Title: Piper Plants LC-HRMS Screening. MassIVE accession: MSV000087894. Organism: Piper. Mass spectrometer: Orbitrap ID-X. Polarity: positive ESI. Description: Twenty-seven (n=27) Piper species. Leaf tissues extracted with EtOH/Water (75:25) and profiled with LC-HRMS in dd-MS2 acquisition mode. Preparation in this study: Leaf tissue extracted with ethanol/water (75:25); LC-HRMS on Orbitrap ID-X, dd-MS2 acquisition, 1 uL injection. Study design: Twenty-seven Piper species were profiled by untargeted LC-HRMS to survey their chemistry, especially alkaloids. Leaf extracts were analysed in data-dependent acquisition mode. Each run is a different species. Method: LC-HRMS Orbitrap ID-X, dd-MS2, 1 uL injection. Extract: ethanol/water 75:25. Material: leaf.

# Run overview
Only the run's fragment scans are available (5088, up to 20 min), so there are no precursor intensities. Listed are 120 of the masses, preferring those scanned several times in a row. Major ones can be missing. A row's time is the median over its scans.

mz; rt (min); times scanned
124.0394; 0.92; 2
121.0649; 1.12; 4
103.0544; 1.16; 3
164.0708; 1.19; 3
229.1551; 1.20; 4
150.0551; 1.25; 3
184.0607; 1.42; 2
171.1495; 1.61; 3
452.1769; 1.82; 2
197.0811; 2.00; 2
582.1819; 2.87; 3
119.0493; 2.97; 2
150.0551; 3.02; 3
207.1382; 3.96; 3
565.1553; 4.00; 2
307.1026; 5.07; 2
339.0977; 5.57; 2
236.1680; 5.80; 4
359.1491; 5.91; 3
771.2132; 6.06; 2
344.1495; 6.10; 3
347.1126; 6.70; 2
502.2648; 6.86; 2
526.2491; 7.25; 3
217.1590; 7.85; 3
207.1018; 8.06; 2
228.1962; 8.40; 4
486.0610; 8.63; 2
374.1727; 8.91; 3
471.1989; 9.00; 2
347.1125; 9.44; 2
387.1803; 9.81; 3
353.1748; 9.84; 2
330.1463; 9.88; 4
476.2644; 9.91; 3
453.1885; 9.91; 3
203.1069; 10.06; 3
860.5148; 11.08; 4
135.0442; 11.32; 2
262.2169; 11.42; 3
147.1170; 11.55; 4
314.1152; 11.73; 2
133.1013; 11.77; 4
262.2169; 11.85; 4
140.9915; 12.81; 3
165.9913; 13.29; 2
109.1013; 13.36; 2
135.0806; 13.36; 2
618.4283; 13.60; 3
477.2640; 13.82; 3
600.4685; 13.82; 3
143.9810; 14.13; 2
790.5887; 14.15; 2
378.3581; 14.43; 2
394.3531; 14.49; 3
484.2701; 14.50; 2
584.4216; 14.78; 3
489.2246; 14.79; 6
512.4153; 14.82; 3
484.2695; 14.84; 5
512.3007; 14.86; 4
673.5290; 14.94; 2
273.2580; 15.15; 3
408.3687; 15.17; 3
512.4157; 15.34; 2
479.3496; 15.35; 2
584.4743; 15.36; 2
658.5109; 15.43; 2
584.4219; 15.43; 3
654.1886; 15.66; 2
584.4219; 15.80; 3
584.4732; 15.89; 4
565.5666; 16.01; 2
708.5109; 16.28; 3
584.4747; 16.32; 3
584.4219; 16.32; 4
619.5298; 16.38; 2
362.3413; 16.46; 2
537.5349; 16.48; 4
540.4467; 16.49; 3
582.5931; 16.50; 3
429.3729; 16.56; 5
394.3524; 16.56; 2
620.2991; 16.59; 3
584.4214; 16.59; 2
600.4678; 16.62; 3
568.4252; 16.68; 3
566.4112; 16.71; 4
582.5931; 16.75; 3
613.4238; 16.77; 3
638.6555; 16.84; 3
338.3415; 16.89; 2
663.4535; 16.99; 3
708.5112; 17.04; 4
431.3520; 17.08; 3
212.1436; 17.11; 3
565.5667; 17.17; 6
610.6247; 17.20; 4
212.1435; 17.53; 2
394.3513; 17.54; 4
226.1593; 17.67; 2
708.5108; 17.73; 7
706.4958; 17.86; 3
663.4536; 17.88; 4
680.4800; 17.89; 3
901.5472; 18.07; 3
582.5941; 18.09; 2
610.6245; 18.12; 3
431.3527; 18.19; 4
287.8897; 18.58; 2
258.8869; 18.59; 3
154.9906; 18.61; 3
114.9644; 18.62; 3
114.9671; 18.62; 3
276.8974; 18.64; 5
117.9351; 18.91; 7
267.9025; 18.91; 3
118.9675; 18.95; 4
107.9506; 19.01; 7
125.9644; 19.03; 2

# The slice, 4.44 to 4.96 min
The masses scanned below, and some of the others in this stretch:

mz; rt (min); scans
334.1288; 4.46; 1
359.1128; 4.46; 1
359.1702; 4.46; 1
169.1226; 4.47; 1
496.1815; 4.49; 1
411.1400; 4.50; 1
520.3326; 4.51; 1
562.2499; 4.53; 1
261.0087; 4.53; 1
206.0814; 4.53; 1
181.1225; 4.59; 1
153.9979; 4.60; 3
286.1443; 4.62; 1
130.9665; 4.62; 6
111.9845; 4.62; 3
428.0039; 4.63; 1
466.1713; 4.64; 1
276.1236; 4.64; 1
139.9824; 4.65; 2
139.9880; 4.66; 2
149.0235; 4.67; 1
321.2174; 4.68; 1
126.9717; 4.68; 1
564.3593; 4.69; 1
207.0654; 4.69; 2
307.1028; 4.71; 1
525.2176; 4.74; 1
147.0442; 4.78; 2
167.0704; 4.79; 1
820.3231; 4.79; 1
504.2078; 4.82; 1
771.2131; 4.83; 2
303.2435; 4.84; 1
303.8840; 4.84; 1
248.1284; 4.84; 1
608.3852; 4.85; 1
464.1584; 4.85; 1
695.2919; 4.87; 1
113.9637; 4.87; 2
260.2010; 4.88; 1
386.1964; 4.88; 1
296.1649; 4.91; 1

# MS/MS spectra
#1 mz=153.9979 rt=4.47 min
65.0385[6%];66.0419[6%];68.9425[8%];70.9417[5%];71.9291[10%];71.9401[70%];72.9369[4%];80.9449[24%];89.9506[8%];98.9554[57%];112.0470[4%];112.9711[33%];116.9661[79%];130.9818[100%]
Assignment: Reads as inorganic or metal-containing ion. Estimated probability 0.80.

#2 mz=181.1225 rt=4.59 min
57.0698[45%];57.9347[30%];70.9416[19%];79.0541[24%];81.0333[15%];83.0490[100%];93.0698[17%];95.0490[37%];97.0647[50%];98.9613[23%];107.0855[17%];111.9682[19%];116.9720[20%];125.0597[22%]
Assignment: Fragment formulas: 97.0647 C6H9O+, 83.0490 C5H7O+. Ion C11H17O2+, likely [M+H]+ of C11H16O2; structure open. Estimated probability 0.95.

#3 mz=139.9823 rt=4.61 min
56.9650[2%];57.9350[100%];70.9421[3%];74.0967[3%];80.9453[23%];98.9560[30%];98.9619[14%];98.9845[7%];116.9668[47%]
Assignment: Reads as inorganic or metal-containing ion. Estimated probability 0.80.

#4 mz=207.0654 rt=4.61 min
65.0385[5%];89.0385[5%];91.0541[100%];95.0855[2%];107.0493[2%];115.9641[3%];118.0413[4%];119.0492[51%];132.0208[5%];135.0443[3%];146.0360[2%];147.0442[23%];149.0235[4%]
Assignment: Assigned ions: 147.0442 C9H7O2+, 119.0492 C8H7O+, 91.0541 C7H7+. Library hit: Sinapic acid; C11H12O5; [M+H-H2O]+; COc1cc(C=CC(=O)O)cc(OC)c1O.

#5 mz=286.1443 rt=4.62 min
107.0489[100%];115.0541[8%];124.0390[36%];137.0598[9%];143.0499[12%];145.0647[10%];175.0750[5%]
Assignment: Peaks explained: 143.0499 C10H7O+, 107.0489 C7H7O+. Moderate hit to Coclaurine, COc1cc2c(cc1O)C(Cc1ccc(O)cc1)NCC2; C17H19NO3 as [M+H]+. The formula is firmer than the structure.

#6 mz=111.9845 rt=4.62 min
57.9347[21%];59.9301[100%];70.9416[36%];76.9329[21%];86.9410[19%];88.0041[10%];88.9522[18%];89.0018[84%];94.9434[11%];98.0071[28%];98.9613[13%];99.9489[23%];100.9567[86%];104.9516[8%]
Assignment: Reads as inorganic or metal-containing ion. Estimated probability 0.80.

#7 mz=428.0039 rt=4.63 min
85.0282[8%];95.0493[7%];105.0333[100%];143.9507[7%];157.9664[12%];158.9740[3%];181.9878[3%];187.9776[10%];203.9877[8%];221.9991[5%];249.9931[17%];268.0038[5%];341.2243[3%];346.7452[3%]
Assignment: Small ions: 95.0493 C6H7O+, 85.0282 C4H5O2+. Candidate ion formulas, none certain: C14H10N3O11S+, score 0.12. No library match.

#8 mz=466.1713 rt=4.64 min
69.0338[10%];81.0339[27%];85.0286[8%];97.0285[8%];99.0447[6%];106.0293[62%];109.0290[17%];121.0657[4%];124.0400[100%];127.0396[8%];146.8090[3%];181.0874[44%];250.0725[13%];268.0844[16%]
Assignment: Peaks explained: 124.0400 C6H6NO2+, 109.0290 C6H5O2+, 106.0293 C6H4NO+, 97.0285 C5H5O2+, 81.0339 C5H5O+, 69.0338 C4H5O+. Ion C22H28NO10+, likely [M+H]+ of C22H27NO10; structure open. Estimated probability 0.80.
Structure candidates for C22H27NO10 [M+H]+, most likely first: COc1cc(CC(O)CO)ccc1OC1OC(COC(=O)c2cccnc2)C(O)C(O)C1O (in silico): 0.11; something else: 0.89

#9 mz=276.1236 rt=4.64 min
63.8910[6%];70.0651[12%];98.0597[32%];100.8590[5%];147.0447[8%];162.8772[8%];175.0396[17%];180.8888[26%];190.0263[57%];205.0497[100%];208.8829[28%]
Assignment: Peaks explained: 205.0497 C11H9O4+, 175.0396 C10H7O3+, 147.0447 C9H7O2+, 98.0597 C5H8NO+, 70.0651 C4H8N+. Ion C15H18NO4+, likely [M+H]+ of C15H17NO4; structure open. Estimated probability 0.98.
Structure candidates for C15H17NO4 [M+H]+, most likely first: COc1cc2c(cc1C=CC(=O)N1CCCC1)OCO2: 0.20; COc1cc(C=CC(=O)N2CCCC2)cc2c1OCO2: 0.05; something else: 0.75

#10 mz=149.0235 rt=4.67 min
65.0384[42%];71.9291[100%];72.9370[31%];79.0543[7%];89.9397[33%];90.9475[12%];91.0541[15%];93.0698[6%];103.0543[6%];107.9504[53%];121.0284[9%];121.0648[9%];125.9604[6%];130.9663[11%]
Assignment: Reads as inorganic or metal-containing ion. Estimated probability 0.80.

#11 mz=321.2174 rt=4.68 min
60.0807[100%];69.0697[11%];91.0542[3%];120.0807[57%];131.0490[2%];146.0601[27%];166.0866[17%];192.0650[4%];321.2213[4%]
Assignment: Peaks explained: 166.0866 C9H12NO2+, 146.0601 C9H8NO+, 120.0807 C8H10N+, 60.0807 C3H10N+. Best ion formula, uncertain: C18H29N2O3+. Estimated probability 0.58.

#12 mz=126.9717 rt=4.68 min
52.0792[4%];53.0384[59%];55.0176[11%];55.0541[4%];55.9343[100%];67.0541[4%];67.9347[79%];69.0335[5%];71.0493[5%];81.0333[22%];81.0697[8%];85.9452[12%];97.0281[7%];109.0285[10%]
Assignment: Reads as iron adduct ion (FeC3H5NO+). Estimated probability 0.97.

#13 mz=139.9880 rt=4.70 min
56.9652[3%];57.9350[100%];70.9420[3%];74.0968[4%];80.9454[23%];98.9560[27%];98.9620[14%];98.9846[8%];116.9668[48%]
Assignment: Reads as inorganic or metal-containing ion. Estimated probability 0.80.

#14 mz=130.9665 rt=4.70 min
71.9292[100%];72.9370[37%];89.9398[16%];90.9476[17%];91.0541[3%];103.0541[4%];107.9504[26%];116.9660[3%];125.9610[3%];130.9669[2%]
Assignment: Reads as inorganic or metal-containing ion. Estimated probability 0.80.

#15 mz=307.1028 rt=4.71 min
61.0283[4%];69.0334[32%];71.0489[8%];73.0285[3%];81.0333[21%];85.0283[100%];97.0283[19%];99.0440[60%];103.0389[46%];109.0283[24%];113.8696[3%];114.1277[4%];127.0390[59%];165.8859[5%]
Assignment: Assigned product ions: 127.0390 C6H7O3+, 99.0440 C5H7O2+, 85.0283 C4H5O2+. The ion is C12H19O9+. Estimated probability 1.00.

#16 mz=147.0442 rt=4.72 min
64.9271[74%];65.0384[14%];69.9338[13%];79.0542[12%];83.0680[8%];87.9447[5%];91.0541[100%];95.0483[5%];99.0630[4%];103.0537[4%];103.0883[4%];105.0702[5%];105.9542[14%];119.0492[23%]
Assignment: Peaks explained: 119.0492 C8H7O+, 91.0541 C7H7+, 65.0384 C5H5+. The ion is C9H7O2+. Possibly formed in the source. Estimated probability 1.00.

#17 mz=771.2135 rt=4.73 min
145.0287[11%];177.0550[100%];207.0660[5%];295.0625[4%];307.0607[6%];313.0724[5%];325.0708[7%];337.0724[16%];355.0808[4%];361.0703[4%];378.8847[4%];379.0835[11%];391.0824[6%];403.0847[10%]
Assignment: Fragments: 177.0550 C10H9O3+, 145.0287 C9H5O2+. The ion is C37H39O18+. Estimated probability 1.00.

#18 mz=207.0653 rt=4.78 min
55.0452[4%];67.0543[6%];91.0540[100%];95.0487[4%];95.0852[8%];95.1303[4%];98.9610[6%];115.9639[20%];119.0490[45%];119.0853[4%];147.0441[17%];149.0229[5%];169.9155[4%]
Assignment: Fragments: 149.0229 C8H5O3+, 147.0441 C9H7O2+, 119.0490 C8H7O+, 95.0487 C6H7O+, 91.0540 C7H7+, 67.0543 C5H7+. The ion is C11H11O4+. Estimated probability 1.00. Likely class: Cinnamic acids and derivatives.

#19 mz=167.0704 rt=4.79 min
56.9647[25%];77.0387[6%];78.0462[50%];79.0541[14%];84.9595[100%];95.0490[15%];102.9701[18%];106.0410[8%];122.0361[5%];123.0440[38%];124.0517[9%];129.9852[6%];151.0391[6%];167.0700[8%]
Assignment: Fragments: 151.0391 C8H7O3+, 123.0440 C7H7O2+, 95.0490 C6H7O+, 79.0541 C6H7+, 77.0387 C6H5+. The ion is C9H11O3+. Some main peaks are unassigned, so the spectrum may be mixed.

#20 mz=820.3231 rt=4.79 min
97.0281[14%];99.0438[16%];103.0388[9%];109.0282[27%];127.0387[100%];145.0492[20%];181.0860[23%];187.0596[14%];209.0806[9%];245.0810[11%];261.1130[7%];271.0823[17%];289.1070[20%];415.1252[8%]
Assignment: Fragment formulas: 181.0860 C10H13O3+, 145.0492 C6H9O4+, 127.0387 C6H7O3+, 109.0282 C6H5O2+. Best ion formula, uncertain: C36H54NO20+. Estimated probability 0.55.

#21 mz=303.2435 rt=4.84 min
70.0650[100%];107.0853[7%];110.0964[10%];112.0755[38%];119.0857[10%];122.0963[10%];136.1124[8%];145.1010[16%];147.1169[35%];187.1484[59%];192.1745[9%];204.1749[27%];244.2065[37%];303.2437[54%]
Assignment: Assigned ions: 187.1484 C14H19+, 112.0755 C6H10NO+, 70.0650 C4H8N+. Best ion formula, uncertain: C19H31N2O+. Estimated probability 0.68.

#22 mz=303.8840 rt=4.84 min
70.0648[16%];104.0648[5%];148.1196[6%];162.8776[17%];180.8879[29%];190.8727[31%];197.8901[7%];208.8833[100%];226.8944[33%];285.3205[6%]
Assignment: Reads as inorganic or metal-containing ion. Estimated probability 0.80.

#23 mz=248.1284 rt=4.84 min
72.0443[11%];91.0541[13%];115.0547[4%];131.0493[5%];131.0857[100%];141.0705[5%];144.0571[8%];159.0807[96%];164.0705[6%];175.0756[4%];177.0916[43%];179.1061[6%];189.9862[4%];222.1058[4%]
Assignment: Assigned product ions: 177.0916 C11H13O2+, 159.0807 C11H11O+, 131.0857 C10H11+. The ion is C14H18NO3+. Estimated probability 1.00.

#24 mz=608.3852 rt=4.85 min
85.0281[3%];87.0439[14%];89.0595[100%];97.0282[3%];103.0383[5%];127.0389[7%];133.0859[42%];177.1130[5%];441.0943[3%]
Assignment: Fragment formulas: 133.0859 C6H13O3+, 127.0389 C6H7O3+, 89.0595 C4H9O2+, 87.0439 C4H7O2+. Best structure, with high confidence: HO-PEG13-OH, OCCOCCOCCOCCOCCOCCOCCOCCOCCOCCOCCOCCOCCO (C26H54O14, [M+NH4]+). Estimated probability 0.96.
Structure candidates for C26H54O14 [M+NH4]+, most likely first: HO-PEG13-OH, OCCOCCOCCOCCOCCOCCOCCOCCOCCOCCOCCOCCOCCO: 0.96; something else: 0.04

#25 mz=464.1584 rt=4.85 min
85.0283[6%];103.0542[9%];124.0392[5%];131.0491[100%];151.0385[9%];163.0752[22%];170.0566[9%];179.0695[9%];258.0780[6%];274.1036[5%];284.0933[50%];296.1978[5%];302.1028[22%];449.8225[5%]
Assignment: Losses from the precursor: C6H12O6 to 284.0933. Small ions: 151.0385 C8H7O3+, 124.0392 C6H6NO2+, 103.0542 C8H7+, 85.0283 C4H5O2+. No confident formula. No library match.

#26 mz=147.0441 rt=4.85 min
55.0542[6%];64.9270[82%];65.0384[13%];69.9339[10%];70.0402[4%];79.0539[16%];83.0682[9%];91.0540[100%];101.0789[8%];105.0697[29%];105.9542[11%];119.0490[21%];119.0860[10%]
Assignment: Assigned product ions: 119.0490 C8H7O+, 91.0540 C7H7+, 65.0384 C5H5+. The ion is C9H7O2+. Estimated probability 1.00.

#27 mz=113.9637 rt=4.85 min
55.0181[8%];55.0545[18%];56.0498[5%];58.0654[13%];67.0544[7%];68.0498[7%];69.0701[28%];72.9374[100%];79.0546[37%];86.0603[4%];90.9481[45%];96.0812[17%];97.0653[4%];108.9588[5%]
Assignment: Reads as iron adduct ion (FeC2H4NO+). A better scan would help confirm this. Estimated probability 0.95.

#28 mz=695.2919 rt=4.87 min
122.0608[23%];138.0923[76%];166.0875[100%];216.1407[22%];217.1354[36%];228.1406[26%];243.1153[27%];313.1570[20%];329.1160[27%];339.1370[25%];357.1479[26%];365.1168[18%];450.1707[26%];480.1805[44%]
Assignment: No confident formula. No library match.

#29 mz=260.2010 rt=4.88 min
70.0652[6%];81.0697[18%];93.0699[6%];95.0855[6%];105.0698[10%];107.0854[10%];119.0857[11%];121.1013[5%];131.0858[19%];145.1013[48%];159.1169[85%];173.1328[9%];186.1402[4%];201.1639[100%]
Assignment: The ion is C17H26NO+. Estimated probability 0.99.

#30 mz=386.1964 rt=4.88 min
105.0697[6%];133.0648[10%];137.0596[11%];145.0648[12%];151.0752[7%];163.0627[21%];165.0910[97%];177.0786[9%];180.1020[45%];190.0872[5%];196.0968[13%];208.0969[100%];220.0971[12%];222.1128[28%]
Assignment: Fragments: 222.1128 C12H16NO3+, 208.0969 C11H14NO3+, 196.0968 C10H14NO3+, 180.1020 C10H14NO2+, 165.0910 C10H13O2+, 145.0648 C10H9O+. The ion is C22H28NO5+. Estimated probability 1.00.

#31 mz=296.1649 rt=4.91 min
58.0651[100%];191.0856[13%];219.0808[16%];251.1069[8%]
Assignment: Peaks explained: 251.1069 C17H15O2+, 219.0808 C16H11O+, 191.0856 C15H11+, 58.0651 C3H8N+. Ion C19H22NO2+, likely [M]+ of C19H22NO2; structure open. Estimated probability 0.98.
Structure candidates for C19H22NO2 [M]+, most likely first: COc1ccc2c(c1O)-c1cccc3c1C(C2)[N+](C)(C)CC3: 0.14; COc1cc2c3c(c1O)-c1ccccc1CC3[N+](C)(C)CC2 (in silico): 0.12; Annonamine, COc1c(O)cc2c3c1-c1ccccc1CC3[N+](C)(C)CC2: 0.08; something else: 0.66

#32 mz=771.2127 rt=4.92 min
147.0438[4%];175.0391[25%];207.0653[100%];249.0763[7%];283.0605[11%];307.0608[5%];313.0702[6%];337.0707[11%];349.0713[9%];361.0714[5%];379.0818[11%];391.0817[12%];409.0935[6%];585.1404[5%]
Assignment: Assigned ions: 391.0817 C22H15O7+, 337.0707 C19H13O6+, 207.0653 C11H11O4+, 175.0391 C10H7O3+. The ion is C37H39O18+. Estimated probability 1.00. Likely class: Flavonoids.

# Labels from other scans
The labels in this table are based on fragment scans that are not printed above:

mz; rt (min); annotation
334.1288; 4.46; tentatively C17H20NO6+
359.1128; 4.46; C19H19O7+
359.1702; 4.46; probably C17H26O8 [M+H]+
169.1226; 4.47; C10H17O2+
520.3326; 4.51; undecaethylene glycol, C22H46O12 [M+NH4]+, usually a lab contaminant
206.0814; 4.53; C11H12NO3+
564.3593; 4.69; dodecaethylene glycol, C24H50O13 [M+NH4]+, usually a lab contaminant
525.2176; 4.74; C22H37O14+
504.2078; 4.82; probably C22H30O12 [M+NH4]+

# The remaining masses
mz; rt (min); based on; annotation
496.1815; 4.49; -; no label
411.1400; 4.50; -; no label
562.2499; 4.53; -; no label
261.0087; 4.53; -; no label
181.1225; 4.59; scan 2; probably C11H16O2 [M+H]+
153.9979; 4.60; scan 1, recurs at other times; probably an inorganic or metal-containing ion (perhaps background, or a peak's tail)
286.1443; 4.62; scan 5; tentatively Coclaurine or an isomer, C17H19NO3 [M+H]+
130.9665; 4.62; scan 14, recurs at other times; probably an inorganic or metal-containing ion (perhaps background, or a peak's tail)
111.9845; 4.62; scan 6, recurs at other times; probably an inorganic or metal-containing ion (perhaps background, or a peak's tail)
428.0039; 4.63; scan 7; no label
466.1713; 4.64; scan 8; probably C22H27NO10 [M+H]+
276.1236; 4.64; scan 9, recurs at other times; probably C15H17NO4 [M+H]+ (perhaps background, or a peak's tail)
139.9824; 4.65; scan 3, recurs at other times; probably an inorganic or metal-containing ion (perhaps background, or a peak's tail)
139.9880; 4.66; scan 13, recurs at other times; probably an inorganic or metal-containing ion (perhaps background, or a peak's tail)
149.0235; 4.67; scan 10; probably an inorganic or metal-containing ion
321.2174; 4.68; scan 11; tentatively C18H29N2O3+
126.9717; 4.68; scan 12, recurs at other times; probably an iron adduct ion (perhaps background, or a peak's tail)
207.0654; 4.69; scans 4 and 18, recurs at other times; putatively Sinapic acid, C11H12O5 [M+H-H2O]+ (perhaps background, or a peak's tail)
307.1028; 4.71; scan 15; C12H19O9+
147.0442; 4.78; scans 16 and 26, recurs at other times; C9H7O2+ (perhaps background, or a peak's tail)
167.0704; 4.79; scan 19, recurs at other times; probably C9H11O3+ (the spectrum may be mixed) (perhaps background, or a peak's tail)
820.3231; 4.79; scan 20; tentatively C36H54NO20+
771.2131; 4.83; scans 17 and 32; C37H39O18+
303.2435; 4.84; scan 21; tentatively C19H31N2O+
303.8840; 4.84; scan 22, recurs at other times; probably an inorganic or metal-containing ion (perhaps background, or a peak's tail)
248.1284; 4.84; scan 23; C14H18NO3+
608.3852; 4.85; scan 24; HO-PEG13-OH, C26H54O14 [M+NH4]+, usually a lab contaminant
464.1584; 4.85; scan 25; no label
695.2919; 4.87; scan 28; no label
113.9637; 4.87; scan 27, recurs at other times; probably an iron adduct ion (perhaps background, or a peak's tail)
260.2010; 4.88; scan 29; C17H26NO+
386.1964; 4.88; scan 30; C22H28NO5+
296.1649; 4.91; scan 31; probably C19H22NO2 [M]+